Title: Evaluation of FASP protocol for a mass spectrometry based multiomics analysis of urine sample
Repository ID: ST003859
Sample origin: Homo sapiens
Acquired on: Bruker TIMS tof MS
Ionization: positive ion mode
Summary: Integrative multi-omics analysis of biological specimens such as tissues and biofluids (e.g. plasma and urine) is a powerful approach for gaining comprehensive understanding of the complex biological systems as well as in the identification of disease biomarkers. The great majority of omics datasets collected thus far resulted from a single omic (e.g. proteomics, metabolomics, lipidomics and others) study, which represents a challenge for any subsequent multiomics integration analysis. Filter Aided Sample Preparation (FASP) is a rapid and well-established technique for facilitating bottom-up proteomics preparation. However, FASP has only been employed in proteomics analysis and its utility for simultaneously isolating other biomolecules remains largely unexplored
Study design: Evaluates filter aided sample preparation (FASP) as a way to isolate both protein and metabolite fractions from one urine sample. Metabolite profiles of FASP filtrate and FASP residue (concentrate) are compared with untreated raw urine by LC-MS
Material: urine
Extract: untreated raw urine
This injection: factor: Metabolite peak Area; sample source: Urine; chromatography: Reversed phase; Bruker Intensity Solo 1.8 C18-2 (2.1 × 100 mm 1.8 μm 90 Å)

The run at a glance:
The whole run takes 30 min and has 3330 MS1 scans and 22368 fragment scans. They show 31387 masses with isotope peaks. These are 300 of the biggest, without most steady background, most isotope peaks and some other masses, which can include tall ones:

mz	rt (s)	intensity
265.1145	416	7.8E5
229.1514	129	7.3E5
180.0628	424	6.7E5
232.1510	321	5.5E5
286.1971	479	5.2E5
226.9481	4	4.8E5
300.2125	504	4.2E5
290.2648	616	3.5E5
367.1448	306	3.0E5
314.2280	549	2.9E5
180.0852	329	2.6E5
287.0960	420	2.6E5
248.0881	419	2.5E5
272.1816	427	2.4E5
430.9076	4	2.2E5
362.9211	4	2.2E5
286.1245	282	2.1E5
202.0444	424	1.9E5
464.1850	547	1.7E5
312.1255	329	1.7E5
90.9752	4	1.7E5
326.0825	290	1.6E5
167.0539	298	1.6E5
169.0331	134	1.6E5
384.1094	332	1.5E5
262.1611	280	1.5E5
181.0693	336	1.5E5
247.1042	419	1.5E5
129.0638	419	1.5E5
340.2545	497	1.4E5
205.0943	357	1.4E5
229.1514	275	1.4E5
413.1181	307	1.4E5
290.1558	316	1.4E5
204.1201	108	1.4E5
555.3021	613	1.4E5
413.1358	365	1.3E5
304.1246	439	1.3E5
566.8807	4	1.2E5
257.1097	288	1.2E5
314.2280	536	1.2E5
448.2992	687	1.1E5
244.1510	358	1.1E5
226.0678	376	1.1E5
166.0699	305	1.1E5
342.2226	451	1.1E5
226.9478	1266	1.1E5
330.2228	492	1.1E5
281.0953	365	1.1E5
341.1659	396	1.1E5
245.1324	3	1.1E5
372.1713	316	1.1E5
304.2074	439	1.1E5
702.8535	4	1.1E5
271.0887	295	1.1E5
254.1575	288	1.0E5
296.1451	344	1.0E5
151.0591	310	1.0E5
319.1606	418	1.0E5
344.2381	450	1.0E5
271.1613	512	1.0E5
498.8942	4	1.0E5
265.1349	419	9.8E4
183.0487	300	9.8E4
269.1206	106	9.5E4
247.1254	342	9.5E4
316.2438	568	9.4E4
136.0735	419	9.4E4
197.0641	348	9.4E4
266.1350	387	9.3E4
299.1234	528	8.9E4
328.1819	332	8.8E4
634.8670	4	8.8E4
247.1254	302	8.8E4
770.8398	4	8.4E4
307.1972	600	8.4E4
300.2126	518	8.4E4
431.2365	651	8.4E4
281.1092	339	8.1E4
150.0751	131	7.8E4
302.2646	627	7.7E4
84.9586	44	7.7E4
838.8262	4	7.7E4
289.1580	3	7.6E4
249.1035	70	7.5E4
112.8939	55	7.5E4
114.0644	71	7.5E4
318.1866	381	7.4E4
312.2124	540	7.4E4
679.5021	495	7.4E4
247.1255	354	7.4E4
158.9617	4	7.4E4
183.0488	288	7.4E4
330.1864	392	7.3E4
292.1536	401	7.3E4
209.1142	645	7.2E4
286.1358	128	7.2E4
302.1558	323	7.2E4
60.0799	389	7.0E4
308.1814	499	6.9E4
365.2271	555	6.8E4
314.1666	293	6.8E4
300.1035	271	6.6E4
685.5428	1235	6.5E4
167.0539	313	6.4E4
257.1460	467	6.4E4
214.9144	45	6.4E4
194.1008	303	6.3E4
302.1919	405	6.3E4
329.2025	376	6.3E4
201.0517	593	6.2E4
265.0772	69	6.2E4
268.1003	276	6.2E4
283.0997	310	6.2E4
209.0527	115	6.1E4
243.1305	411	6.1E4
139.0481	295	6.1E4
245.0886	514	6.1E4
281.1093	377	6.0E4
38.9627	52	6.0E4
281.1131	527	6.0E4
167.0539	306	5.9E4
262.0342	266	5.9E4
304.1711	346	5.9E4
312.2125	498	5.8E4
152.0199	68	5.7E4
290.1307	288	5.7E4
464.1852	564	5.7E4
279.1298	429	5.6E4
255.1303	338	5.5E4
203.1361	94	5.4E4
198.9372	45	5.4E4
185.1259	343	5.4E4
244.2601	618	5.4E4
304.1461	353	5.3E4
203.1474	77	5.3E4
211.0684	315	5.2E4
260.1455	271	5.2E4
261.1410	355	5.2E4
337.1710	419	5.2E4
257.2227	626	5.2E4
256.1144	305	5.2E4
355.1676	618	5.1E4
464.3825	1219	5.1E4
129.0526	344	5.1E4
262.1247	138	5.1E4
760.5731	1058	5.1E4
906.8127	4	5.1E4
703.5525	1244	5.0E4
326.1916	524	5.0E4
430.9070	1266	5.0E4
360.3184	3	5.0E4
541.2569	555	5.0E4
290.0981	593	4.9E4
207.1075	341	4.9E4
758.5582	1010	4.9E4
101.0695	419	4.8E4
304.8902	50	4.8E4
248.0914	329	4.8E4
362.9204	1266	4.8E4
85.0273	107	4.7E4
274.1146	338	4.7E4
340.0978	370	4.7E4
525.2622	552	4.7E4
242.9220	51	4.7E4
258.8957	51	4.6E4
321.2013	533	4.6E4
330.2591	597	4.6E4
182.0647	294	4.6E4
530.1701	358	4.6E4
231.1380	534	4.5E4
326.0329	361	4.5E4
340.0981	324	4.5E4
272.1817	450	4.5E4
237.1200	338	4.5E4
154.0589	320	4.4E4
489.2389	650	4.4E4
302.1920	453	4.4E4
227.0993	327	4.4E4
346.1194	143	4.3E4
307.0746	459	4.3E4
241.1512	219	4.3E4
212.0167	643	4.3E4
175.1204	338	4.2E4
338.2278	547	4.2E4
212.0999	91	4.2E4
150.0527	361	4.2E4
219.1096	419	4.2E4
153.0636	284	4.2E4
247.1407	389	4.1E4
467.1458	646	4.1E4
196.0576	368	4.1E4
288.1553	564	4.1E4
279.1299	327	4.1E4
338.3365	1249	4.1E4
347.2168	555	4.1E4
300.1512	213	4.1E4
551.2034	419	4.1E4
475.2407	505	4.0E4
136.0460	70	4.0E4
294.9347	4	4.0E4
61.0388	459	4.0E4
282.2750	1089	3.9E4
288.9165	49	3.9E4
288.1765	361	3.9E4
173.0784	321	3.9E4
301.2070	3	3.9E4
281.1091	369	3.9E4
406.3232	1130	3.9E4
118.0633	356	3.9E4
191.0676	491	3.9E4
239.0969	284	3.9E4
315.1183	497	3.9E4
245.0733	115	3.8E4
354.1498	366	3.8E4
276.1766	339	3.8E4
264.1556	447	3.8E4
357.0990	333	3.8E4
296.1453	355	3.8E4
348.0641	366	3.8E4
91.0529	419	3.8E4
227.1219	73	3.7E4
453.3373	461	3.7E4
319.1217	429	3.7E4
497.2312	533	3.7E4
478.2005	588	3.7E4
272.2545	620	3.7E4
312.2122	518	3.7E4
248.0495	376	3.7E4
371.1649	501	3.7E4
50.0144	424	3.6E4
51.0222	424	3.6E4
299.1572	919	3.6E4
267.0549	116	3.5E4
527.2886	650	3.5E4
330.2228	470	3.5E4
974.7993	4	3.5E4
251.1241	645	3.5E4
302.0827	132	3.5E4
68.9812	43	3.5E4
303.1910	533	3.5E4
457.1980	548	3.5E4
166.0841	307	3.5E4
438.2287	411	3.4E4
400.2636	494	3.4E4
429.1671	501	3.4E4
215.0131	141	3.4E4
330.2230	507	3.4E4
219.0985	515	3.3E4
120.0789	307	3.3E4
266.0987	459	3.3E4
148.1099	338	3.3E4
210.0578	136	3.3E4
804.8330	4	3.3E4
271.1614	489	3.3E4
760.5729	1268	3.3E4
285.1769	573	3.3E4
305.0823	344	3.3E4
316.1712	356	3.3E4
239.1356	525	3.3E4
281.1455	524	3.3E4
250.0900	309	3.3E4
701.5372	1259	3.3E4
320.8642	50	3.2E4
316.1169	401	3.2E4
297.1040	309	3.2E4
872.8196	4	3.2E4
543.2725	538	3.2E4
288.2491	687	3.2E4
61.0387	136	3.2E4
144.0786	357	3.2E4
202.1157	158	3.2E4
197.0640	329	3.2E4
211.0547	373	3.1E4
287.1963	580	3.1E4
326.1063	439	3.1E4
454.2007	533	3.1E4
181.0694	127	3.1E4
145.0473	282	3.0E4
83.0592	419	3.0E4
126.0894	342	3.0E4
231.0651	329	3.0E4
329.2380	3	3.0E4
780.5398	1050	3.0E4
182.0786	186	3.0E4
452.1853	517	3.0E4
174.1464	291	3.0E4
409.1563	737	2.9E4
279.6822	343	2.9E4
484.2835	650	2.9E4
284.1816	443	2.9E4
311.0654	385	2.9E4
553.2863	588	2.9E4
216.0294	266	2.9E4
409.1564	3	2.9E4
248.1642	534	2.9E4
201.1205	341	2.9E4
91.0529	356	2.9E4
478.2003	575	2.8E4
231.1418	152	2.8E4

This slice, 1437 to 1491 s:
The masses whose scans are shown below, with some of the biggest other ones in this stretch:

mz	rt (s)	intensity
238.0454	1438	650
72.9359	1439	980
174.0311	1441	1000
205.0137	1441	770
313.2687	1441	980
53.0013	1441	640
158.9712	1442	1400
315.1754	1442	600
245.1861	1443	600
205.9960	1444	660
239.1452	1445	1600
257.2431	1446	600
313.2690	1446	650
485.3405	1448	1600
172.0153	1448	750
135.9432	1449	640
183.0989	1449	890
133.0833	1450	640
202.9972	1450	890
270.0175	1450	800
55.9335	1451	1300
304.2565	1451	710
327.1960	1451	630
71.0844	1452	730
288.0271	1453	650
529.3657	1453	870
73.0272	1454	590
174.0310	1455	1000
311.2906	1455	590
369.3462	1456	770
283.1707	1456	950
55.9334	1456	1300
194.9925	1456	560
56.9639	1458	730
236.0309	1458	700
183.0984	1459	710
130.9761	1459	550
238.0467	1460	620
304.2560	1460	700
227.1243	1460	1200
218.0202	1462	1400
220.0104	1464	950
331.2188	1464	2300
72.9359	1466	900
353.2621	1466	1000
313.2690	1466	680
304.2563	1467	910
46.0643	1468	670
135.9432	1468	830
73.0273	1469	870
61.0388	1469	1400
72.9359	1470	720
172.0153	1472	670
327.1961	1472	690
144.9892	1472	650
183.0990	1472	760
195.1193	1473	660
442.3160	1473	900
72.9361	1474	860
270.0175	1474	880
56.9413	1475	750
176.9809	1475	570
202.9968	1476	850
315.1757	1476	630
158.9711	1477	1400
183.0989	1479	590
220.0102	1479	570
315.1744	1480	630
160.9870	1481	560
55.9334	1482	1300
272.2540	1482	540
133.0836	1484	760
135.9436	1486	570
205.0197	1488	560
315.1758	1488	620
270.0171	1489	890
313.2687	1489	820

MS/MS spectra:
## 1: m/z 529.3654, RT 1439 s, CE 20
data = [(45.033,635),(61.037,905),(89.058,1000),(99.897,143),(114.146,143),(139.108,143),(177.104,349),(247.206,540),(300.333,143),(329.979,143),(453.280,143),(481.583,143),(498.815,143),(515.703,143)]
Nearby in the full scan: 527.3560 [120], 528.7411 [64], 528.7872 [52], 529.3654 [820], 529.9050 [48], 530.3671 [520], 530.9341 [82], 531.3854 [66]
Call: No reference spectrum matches. No formula scored well. Small ions: 89.058 C4H9O2+, 45.033 C2H5O+.

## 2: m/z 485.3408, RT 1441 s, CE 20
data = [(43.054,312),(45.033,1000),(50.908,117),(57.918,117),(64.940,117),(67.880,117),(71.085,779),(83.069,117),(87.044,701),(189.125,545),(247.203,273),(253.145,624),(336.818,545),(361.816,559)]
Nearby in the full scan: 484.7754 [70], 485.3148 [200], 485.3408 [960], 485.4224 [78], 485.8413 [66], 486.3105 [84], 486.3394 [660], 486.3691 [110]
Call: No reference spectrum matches. No formula scored well. Small ions: 87.044 C4H7O2+, 71.085 C5H11+, 45.033 C2H5O+, 43.054 C3H7+.

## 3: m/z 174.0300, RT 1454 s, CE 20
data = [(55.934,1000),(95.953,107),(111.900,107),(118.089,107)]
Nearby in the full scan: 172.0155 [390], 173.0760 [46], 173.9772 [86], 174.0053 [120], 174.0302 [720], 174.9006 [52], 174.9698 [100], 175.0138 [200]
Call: Likely inorganic or metal-containing ion.

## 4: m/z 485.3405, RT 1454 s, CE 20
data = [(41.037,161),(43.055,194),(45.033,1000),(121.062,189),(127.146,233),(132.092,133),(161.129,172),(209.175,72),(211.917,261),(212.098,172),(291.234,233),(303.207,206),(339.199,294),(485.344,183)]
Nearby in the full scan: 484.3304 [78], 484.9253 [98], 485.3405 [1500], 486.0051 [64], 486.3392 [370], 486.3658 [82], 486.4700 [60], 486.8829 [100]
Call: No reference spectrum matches. No formula scored well. Small ions: 127.146 C9H19+, 45.033 C2H5O+, 43.055 C3H7+, 41.037 C3H5+.

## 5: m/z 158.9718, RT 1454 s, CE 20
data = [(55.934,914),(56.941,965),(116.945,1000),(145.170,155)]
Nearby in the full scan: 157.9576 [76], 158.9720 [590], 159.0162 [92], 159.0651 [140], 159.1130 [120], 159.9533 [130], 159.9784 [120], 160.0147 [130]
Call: Likely inorganic or metal-containing ion.

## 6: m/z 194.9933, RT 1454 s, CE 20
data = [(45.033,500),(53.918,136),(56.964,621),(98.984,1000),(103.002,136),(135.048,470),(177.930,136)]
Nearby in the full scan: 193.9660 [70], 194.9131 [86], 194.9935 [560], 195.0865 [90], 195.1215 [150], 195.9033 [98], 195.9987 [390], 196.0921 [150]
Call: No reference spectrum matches. No formula scored well. Small ions: 103.002 C3H3O4+.

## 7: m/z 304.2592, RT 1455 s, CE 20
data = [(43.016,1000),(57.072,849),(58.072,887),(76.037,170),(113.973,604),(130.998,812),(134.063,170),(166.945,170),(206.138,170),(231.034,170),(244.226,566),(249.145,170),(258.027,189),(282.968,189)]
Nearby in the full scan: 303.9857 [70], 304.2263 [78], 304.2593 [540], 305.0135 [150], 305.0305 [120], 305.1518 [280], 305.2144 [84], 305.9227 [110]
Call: The ion is C18H35NNaO+. Another ion of the same compound would help confirm this. Much of the strong signal is not assigned to this ion. The spectrum may be mixed.

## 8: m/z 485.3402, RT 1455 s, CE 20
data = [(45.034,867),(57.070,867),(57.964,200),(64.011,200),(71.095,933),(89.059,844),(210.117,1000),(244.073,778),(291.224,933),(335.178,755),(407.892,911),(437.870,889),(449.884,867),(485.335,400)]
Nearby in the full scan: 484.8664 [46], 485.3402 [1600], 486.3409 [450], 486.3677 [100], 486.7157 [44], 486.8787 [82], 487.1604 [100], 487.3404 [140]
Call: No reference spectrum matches. No formula scored well. Small ions: 89.059 C4H9O2+, 57.070 C4H9+, 45.034 C2H5O+.

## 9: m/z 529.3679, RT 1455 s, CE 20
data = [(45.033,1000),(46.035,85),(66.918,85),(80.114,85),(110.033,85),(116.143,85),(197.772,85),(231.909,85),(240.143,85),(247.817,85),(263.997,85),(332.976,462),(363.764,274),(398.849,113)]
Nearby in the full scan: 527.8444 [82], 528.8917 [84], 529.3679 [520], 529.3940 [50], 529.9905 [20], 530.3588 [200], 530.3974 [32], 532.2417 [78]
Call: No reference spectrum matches. No formula scored well. Small ions: 116.143 C7H18N+, 45.033 C2H5O+.

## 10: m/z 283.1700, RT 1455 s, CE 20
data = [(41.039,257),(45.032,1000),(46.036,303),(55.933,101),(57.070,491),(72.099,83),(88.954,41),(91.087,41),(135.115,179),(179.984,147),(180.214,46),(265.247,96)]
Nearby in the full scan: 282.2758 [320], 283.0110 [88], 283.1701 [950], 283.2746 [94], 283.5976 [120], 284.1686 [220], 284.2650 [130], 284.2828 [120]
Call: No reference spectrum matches. No formula scored well. Small ions: 57.070 C4H9+, 45.032 C2H5O+, 41.039 C3H5+.

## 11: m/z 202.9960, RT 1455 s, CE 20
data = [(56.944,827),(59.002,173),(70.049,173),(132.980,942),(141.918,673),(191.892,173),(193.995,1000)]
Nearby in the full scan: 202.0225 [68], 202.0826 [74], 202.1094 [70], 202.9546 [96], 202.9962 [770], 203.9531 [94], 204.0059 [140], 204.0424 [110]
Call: Likely inorganic or metal-containing ion.

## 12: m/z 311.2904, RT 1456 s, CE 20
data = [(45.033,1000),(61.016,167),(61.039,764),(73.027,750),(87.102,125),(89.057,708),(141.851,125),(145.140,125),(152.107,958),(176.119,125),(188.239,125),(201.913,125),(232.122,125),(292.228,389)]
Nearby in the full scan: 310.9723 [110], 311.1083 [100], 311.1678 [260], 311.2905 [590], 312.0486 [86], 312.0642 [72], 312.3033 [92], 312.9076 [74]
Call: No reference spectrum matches. No formula scored well. Small ions: 73.027 C3H5O2+, 45.033 C2H5O+. The spectrum may be mixed.

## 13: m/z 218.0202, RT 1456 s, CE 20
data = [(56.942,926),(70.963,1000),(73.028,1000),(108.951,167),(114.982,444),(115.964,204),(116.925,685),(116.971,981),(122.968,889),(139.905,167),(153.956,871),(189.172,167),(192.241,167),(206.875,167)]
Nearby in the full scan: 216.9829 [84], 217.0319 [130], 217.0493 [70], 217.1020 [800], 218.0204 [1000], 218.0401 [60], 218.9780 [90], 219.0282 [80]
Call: Likely inorganic or metal-containing ion.

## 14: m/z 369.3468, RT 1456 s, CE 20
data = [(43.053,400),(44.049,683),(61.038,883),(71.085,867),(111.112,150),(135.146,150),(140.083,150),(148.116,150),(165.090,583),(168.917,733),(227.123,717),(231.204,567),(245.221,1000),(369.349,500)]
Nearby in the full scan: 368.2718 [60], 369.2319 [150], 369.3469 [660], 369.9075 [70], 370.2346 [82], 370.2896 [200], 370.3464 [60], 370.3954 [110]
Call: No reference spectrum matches. Formula candidates: C22H45N2O2+ 0.33. Small ions: 71.085 C5H11+, 44.049 C2H6N+, 43.053 C3H7+.

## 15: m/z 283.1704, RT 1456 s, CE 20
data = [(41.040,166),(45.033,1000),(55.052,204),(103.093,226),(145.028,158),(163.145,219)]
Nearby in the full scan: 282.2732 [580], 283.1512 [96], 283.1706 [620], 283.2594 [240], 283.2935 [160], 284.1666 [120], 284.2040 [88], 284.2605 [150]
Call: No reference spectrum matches. No formula scored well. Small ions: 45.033 C2H5O+, 41.040 C3H5+. The spectrum may be mixed.

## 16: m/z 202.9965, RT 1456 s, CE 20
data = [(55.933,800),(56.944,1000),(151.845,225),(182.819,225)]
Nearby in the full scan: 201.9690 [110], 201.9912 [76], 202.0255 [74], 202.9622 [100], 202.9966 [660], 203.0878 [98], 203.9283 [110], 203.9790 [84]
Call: Likely inorganic or metal-containing ion.

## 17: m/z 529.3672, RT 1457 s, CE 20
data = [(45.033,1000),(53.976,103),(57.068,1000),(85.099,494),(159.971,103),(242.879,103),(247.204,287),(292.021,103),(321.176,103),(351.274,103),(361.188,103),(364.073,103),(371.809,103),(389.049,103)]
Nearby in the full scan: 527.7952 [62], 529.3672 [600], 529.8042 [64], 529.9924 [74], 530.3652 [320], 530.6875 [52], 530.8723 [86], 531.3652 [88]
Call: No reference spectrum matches. No formula scored well. Small ions: 57.068 C4H9+, 45.033 C2H5O+.

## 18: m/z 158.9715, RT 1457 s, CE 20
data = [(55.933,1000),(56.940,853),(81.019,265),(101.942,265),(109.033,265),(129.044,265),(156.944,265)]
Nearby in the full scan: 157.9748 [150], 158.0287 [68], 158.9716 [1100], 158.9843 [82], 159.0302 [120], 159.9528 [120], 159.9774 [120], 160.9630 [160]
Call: Likely inorganic or metal-containing ion.

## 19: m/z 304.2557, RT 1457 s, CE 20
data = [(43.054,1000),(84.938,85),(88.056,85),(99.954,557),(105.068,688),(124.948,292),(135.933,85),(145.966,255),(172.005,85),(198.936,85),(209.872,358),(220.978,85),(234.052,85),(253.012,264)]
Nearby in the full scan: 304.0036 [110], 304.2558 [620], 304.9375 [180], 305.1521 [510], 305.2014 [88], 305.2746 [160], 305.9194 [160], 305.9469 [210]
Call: Ion formula probably C18H35NNaO+. Another ion of the same compound would help confirm this. Much of the strong signal is not assigned to this ion.

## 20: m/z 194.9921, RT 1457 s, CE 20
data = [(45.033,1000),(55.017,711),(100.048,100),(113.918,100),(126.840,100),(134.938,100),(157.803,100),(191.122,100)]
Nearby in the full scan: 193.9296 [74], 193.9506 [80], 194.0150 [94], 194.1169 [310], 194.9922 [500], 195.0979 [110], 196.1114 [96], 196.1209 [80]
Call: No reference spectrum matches. Formula candidates: C9H7OS2+ 0.25. Small ions: 55.017 C3H3O+.

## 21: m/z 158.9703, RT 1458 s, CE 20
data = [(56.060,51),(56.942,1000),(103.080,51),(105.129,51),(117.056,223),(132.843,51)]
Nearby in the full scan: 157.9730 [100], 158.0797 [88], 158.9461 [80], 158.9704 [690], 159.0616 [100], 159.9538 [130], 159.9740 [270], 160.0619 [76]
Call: Likely inorganic or metal-containing ion. This scan alone may not settle the call.

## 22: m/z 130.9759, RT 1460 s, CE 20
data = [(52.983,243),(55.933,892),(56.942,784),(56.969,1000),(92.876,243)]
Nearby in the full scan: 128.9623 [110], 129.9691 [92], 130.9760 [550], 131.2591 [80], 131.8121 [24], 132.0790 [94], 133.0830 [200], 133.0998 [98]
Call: Likely inorganic or metal-containing ion.

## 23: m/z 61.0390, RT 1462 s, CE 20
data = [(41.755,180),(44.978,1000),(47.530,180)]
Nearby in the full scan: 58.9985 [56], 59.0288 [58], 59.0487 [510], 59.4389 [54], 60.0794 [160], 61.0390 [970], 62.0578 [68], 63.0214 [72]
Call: Ion formula probably CH5N2O+. This scan alone may not settle the call. Much of the strong signal is not assigned to this ion.

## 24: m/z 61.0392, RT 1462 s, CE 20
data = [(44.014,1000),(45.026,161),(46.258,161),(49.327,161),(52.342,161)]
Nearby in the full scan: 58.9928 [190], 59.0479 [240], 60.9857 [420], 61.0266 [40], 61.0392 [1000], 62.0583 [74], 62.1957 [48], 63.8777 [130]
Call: Ion formula probably CH5N2O+.
Assigned peaks: 44.014 CH2NO+
Candidates for CH4N2O [M+H]+, with the chance of each: Urea, NC(N)=O (16%) | none of these (84%)

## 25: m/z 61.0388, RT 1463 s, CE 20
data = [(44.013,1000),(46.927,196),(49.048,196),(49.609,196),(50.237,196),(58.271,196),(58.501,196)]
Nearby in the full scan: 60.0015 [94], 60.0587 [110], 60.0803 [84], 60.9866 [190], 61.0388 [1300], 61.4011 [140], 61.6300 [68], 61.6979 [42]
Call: Ion formula probably CH5N2O+. Much of the strong signal is not assigned to this ion.

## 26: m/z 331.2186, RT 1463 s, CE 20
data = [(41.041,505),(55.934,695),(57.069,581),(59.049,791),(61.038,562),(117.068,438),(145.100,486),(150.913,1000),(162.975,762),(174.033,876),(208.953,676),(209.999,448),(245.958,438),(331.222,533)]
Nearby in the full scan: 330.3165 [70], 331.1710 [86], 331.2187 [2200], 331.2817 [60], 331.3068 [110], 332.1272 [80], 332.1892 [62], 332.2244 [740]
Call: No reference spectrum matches. No formula scored well. Small ions: 59.049 C3H7O+, 57.069 C4H9+.

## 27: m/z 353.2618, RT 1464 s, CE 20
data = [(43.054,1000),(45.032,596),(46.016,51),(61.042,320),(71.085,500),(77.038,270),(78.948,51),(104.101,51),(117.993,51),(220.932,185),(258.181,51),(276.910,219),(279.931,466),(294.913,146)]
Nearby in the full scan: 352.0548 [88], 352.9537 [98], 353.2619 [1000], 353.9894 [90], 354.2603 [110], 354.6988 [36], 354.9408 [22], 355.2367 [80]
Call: Ion formula probably C21H37O4+. Another ion of the same compound would help confirm this.
Assigned peaks: 77.038 C6H5+ | 71.085 C5H11+ | 45.032 C2H5O+ | 43.054 C3H7+

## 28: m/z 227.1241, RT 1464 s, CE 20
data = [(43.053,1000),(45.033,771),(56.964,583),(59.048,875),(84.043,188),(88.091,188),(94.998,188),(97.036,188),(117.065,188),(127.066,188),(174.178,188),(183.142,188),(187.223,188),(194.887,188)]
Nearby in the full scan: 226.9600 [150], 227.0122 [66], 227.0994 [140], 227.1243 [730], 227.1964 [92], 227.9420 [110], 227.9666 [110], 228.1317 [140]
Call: Ion formula probably C12H19O4+. This scan alone may not settle the call.
Assigned peaks: 59.048 C3H7O+ | 45.033 C2H5O+ | 43.053 C3H7+

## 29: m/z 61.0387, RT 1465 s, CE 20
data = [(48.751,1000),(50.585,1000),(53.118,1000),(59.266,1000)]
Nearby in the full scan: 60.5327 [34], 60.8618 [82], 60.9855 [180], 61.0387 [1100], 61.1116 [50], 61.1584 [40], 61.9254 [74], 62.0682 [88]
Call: Ion formula probably CH5N2O+. This scan alone may not settle the call. Much of the strong signal is not assigned to this ion.

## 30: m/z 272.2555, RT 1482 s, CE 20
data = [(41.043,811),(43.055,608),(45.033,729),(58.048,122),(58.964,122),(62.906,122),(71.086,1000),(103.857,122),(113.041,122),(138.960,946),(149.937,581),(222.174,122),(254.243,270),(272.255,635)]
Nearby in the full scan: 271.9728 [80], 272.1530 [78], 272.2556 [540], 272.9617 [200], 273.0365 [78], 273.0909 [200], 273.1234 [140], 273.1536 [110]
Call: Ion formula probably C16H34NO2+. The spectrum may be mixed.

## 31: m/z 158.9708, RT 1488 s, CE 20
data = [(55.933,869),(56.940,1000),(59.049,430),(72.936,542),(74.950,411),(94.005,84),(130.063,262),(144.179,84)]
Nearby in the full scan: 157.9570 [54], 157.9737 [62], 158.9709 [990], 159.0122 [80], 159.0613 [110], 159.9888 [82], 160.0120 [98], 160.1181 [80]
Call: Probably not a sample metabolite as such: iron adduct ion, FeC4H7O3+. This scan alone may not settle the call.

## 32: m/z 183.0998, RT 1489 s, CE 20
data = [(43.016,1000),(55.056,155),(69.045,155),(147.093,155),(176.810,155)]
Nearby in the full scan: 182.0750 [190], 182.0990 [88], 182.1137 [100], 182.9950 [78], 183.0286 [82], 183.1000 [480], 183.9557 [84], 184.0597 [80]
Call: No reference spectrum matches. Formula candidates: C10H15O3+ 0.21. Small ions: 43.016 C2H3O+.

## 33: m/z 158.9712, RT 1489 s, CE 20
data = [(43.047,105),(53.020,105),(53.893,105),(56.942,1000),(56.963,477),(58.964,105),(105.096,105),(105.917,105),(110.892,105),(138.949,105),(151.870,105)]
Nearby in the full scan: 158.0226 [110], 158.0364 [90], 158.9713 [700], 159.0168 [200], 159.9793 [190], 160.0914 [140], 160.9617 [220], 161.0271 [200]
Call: Likely inorganic or metal-containing ion.

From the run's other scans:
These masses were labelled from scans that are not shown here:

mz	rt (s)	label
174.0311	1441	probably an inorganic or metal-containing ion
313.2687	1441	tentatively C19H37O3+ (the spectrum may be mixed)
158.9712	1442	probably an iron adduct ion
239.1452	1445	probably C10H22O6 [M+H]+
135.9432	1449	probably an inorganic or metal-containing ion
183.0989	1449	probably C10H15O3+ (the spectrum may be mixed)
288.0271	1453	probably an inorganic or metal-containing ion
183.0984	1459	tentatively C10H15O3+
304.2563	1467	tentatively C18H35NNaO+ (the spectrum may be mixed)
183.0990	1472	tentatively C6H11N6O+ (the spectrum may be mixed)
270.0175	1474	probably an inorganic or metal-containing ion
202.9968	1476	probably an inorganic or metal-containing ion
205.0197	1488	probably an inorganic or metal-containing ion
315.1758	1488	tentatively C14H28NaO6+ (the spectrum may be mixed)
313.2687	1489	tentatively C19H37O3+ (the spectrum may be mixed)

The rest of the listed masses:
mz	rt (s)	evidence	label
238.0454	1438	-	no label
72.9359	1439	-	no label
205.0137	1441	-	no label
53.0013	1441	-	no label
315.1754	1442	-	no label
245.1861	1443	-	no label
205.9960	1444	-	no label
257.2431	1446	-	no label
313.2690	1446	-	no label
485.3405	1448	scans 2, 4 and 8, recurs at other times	no label (perhaps background, or a peak's tail)
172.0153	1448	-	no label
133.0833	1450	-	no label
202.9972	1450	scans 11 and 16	probably an inorganic or metal-containing ion
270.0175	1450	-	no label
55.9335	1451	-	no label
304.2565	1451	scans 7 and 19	probably C18H35NNaO+ (the spectrum may be mixed)
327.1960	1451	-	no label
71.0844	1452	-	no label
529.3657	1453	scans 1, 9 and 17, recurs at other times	no label (perhaps background, or a peak's tail)
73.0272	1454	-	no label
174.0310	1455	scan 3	probably an inorganic or metal-containing ion
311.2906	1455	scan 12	no label
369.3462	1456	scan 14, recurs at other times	no label (perhaps background, or a peak's tail)
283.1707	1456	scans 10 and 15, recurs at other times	no label (perhaps background, or a peak's tail)
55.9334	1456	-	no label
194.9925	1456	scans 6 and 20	no label
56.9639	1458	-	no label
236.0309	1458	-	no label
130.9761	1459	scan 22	probably an inorganic or metal-containing ion
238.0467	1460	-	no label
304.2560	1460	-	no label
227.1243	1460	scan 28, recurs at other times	tentatively C12H19O4+ (perhaps background, or a peak's tail)
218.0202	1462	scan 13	probably an inorganic or metal-containing ion
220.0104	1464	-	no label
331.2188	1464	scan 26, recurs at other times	no label (perhaps background, or a peak's tail)
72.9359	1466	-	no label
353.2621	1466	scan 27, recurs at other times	tentatively C21H37O4+ (perhaps background, or a peak's tail)
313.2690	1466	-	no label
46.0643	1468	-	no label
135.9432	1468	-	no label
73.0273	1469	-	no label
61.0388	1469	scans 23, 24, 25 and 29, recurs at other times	tentatively CH5N2O+ (the spectrum may be mixed) (perhaps background, or a peak's tail)
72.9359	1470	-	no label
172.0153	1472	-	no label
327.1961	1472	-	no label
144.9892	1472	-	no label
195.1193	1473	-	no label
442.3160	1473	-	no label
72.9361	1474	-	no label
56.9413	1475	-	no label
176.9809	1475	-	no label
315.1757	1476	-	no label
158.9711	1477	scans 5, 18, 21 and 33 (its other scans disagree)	probably an inorganic or metal-containing ion
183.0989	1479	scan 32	no label
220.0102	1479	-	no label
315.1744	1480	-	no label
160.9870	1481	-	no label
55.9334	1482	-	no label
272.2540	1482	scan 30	tentatively C16H34NO2+ (the spectrum may be mixed)
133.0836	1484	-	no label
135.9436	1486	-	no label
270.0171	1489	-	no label